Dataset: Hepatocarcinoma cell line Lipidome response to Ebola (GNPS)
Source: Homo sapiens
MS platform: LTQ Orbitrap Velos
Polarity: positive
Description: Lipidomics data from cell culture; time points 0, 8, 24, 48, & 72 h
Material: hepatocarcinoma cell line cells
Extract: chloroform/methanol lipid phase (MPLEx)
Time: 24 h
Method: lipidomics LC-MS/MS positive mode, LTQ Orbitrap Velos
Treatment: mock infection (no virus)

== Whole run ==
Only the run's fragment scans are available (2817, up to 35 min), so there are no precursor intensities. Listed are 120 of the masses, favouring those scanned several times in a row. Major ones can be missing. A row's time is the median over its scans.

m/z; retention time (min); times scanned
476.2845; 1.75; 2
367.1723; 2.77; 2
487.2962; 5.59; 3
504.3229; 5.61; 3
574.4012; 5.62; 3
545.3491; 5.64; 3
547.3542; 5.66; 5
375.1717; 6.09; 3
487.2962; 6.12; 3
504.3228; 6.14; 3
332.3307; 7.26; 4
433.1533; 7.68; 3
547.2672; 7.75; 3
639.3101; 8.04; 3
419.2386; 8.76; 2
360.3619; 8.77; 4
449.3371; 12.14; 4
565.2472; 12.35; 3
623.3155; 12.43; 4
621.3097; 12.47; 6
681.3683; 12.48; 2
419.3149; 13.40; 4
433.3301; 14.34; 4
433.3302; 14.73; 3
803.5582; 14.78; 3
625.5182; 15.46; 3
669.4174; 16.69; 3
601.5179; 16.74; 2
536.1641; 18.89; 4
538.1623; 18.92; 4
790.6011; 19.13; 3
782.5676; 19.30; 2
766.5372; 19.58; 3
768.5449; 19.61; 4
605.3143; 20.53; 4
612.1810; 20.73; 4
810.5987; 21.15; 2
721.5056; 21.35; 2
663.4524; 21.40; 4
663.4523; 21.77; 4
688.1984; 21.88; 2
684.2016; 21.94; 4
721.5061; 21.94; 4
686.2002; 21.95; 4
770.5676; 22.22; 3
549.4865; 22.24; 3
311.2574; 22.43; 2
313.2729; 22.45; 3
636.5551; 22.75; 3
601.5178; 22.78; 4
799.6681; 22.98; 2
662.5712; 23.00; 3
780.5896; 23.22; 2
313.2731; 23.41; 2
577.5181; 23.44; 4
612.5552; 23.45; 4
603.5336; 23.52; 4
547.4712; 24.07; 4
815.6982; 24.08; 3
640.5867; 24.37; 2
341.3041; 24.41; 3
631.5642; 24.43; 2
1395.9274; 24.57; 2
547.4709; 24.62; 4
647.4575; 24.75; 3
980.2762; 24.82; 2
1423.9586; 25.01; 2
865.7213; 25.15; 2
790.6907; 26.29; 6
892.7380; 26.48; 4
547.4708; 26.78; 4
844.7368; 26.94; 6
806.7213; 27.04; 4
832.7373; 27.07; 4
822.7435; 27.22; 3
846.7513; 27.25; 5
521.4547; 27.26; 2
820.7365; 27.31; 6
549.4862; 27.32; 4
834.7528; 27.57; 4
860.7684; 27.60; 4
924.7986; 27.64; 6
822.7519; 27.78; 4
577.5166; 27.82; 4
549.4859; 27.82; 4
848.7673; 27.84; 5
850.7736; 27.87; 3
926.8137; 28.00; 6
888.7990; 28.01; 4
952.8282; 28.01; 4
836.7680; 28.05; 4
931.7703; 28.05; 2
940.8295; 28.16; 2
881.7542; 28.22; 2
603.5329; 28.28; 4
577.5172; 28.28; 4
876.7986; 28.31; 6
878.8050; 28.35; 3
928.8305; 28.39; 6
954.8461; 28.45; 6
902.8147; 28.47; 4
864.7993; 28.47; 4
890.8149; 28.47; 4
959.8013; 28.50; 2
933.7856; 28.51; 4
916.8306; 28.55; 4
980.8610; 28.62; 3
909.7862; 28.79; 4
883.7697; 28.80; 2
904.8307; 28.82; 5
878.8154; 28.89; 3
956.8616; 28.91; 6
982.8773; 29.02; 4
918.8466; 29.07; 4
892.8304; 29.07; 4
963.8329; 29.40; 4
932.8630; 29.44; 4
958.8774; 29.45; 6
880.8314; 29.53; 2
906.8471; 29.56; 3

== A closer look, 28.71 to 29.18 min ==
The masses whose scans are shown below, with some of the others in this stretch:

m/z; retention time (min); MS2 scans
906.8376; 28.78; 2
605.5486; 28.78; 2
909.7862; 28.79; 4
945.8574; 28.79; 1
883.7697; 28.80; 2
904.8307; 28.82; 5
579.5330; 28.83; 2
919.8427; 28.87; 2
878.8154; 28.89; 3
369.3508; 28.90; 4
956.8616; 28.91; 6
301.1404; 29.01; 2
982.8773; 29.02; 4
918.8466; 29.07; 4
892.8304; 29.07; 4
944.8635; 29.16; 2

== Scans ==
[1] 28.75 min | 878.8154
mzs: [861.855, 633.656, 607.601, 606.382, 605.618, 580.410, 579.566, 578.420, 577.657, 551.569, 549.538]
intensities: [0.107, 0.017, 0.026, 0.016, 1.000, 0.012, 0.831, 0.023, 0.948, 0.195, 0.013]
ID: Best ion formula, uncertain: C55H108NO6+. This scan alone may not settle the call.

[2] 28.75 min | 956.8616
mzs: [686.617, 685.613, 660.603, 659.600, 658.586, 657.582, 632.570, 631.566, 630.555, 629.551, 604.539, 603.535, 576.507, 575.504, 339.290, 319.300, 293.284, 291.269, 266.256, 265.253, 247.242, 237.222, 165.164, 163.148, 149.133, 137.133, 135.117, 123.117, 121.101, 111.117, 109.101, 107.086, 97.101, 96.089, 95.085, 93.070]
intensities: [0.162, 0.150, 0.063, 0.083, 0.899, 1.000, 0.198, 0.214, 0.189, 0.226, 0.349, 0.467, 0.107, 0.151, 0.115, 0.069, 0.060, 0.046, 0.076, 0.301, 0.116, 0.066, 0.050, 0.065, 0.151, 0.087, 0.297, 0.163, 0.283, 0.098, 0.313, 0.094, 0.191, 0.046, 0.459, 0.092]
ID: [M+NH4]+ of TG 58:4, C61H110O6 (rule-based lipid annotation).
Peaks: 93.070 = C7H9+; 95.085 = C7H11+; 97.101 = C7H13+; 107.086 = C8H11+; 109.101 = C8H13+; 111.117 = C8H15+; 121.101 = C9H13+; 123.117 = C9H15+; 135.117 = C10H15+; 137.133 = C10H17+; 149.133 = C11H17+; 163.148 = C12H19+; 165.164 = C12H21+; 237.222 = C16H29O+; 247.242 = C18H31+; 265.253 = C18H33O+; 291.269 = C20H35O+; 293.284 = C20H37O+; 319.300 = C22H39O+; 339.290 = C21H39O3+; 575.504 = C37H67O4+; 603.535 = C39H71O4+; 629.551 = C41H73O4+; 631.566 = C41H75O4+; 657.582 = C43H77O4+; 685.613 = C45H81O4+

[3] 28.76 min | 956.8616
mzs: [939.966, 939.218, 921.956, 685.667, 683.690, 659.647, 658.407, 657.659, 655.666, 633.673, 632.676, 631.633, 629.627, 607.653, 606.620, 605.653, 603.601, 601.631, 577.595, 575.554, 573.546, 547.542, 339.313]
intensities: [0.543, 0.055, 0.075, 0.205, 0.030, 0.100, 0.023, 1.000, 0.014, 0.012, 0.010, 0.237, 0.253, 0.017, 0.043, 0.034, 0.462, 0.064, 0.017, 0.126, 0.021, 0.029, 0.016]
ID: Best ion formula, uncertain: C61H114NO6+.

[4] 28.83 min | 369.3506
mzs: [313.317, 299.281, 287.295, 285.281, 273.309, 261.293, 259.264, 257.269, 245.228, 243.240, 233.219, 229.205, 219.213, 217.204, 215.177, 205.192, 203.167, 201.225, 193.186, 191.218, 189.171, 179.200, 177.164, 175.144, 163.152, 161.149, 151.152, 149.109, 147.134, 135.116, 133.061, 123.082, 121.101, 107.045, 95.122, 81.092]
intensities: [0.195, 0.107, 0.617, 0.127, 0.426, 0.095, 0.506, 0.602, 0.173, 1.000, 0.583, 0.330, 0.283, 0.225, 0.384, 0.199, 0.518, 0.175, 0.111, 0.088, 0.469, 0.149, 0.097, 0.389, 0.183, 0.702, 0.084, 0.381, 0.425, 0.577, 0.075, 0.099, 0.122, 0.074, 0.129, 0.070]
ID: Best ion formula, uncertain: C27H45+. This scan alone may not settle the call. Some main peaks are unassigned, so the spectrum may be mixed.

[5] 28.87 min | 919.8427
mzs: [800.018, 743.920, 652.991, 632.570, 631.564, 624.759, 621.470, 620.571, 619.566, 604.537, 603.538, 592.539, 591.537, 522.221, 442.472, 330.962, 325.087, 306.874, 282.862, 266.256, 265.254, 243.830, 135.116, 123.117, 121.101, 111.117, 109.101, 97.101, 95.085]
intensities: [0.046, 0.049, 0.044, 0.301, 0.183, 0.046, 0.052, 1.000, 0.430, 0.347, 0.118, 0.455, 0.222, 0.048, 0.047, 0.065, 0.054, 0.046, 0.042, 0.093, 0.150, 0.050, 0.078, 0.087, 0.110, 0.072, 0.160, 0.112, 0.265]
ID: Best ion formula, uncertain: C57H111N2O6+. Another ion of the same compound would help confirm this.

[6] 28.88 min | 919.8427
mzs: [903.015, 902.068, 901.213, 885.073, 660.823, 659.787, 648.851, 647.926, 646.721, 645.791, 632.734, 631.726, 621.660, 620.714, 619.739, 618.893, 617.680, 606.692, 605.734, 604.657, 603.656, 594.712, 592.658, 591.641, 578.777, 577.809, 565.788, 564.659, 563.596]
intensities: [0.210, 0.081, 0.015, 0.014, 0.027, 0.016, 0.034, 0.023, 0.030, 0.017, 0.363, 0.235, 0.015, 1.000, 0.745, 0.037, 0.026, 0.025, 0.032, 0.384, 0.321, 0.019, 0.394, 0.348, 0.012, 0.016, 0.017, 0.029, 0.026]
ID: Best ion formula, uncertain: C57H111N2O6+. Another ion of the same compound would help confirm this.

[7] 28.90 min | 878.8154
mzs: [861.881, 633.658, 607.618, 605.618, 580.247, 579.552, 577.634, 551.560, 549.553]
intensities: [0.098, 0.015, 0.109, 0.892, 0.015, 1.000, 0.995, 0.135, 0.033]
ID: Best ion formula, uncertain: C55H108NO6+.

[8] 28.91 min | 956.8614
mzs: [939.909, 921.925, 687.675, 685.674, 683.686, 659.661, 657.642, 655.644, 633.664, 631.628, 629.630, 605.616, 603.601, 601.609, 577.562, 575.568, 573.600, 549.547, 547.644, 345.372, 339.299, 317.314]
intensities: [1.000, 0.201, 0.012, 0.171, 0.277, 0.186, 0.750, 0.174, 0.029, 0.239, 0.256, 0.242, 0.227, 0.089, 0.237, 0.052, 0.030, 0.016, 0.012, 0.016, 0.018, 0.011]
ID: Best ion formula, uncertain: C61H114NO6+.

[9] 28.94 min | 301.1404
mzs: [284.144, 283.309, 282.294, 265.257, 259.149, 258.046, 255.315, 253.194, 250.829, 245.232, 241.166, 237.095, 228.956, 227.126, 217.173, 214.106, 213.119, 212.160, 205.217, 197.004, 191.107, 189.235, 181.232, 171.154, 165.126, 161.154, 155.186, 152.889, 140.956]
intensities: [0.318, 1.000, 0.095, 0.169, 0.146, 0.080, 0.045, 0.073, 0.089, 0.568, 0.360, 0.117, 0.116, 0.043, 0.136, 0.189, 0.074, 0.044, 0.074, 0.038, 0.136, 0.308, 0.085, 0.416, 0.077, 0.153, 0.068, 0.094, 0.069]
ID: Ion formula C16H22NaO4+; adduct and structure open. Another ion of the same compound would help confirm this. Some main peaks are unassigned, so the spectrum may be mixed.

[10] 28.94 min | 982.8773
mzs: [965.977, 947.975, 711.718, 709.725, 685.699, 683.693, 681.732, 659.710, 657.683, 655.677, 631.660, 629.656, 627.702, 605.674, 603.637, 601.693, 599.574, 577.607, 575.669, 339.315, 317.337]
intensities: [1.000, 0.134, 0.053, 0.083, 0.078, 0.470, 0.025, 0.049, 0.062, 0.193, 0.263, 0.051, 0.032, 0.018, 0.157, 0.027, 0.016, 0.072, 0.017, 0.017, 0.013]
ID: Best ion formula, uncertain: C63H116NO6+. This scan alone may not settle the call. Some main peaks are unassigned, so the spectrum may be mixed.

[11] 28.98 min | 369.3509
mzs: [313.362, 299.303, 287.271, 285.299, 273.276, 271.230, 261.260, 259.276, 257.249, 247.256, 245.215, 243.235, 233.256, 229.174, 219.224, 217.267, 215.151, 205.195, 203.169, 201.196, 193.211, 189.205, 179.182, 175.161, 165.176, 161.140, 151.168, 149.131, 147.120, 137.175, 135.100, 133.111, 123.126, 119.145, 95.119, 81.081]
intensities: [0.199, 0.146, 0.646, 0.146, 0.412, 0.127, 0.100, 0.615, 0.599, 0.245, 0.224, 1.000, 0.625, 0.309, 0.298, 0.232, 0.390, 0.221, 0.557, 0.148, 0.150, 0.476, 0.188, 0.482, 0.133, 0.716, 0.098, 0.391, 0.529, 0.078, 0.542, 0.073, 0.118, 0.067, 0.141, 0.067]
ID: Best ion formula, uncertain: C27H45+. This scan alone may not settle the call. Some main peaks are unassigned, so the spectrum may be mixed.

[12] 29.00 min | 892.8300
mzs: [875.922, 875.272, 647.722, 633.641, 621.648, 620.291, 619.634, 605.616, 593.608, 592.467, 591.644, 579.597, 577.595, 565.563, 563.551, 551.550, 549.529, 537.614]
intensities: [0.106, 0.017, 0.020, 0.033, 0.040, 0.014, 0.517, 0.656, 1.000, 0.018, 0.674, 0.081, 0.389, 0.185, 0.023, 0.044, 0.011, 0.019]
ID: Best ion formula, uncertain: C56H110NO6+.

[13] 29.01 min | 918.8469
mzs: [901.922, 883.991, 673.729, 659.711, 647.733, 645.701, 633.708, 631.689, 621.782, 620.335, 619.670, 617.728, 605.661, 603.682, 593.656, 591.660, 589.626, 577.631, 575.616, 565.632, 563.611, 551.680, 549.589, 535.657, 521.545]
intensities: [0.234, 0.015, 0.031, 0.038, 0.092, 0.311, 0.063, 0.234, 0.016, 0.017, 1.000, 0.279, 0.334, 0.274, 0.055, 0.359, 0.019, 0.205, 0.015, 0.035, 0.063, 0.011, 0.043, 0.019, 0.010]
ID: Best ion formula, uncertain: C58H112NO6+.

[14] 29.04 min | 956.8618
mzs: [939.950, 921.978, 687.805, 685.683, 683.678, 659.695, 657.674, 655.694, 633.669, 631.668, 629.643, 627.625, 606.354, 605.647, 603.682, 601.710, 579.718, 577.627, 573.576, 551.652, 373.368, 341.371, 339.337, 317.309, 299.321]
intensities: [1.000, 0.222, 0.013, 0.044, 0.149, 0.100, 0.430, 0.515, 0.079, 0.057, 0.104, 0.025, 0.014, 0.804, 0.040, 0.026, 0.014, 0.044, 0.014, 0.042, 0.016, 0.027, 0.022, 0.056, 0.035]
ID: Best ion formula, uncertain: C61H114NO6+.

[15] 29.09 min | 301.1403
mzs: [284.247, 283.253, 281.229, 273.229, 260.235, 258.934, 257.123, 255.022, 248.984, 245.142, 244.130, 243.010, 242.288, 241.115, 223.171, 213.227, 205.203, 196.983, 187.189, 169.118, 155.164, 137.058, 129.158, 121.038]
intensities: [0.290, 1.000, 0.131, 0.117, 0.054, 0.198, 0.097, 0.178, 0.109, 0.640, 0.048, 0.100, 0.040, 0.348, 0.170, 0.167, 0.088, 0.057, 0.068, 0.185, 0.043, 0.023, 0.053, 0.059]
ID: Ion formula C16H22NaO4+; adduct and structure open. Another ion of the same compound would help confirm this. Some main peaks are unassigned, so the spectrum may be mixed.

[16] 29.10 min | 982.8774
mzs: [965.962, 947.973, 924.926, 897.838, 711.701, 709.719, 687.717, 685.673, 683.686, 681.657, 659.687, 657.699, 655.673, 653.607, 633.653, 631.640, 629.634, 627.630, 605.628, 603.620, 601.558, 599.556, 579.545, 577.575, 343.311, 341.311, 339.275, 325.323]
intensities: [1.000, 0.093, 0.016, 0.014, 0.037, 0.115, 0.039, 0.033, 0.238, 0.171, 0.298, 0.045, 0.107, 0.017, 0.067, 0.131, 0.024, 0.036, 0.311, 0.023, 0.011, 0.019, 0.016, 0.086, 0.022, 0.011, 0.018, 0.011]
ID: Best ion formula, uncertain: C63H116NO6+. This scan alone may not settle the call.

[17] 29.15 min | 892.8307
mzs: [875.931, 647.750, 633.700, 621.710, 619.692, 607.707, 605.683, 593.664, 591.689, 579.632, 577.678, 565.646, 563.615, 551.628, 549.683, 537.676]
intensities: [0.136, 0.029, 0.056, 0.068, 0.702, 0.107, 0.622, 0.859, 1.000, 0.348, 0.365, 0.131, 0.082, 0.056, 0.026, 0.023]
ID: Best ion formula, uncertain: C56H110NO6+. This scan alone may not settle the call.

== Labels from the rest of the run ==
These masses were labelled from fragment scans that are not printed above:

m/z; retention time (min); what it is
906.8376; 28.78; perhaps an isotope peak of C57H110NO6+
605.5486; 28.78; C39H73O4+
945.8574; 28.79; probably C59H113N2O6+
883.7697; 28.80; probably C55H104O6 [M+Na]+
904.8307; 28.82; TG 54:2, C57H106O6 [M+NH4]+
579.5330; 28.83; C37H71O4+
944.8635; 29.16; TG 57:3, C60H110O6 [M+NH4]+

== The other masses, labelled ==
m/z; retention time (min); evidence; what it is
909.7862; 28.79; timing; probably [M+Na]+ of the molecule that gives 904.8307 (TG 54:2)
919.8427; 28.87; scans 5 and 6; tentatively C57H111N2O6+
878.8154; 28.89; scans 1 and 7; tentatively C55H108NO6+
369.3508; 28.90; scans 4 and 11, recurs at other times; tentatively C27H45+ (the spectrum may be mixed) (perhaps background, or a peak's tail)
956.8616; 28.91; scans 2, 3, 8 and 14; TG 58:4, C61H110O6 [M+NH4]+
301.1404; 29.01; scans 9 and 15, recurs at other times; probably C16H22NaO4+ (the spectrum may be mixed) (perhaps background, or a peak's tail)
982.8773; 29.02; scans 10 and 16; tentatively C63H116NO6+ (the spectrum may be mixed)
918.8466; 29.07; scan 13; tentatively C58H112NO6+
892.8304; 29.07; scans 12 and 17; tentatively C56H110NO6+

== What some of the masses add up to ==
- At 28.82 min, 2 masses probably come from one molecule, TG 54:2 (C57H106O6): 904.8307 [M+NH4]+ and 909.7862 [M+Na]+.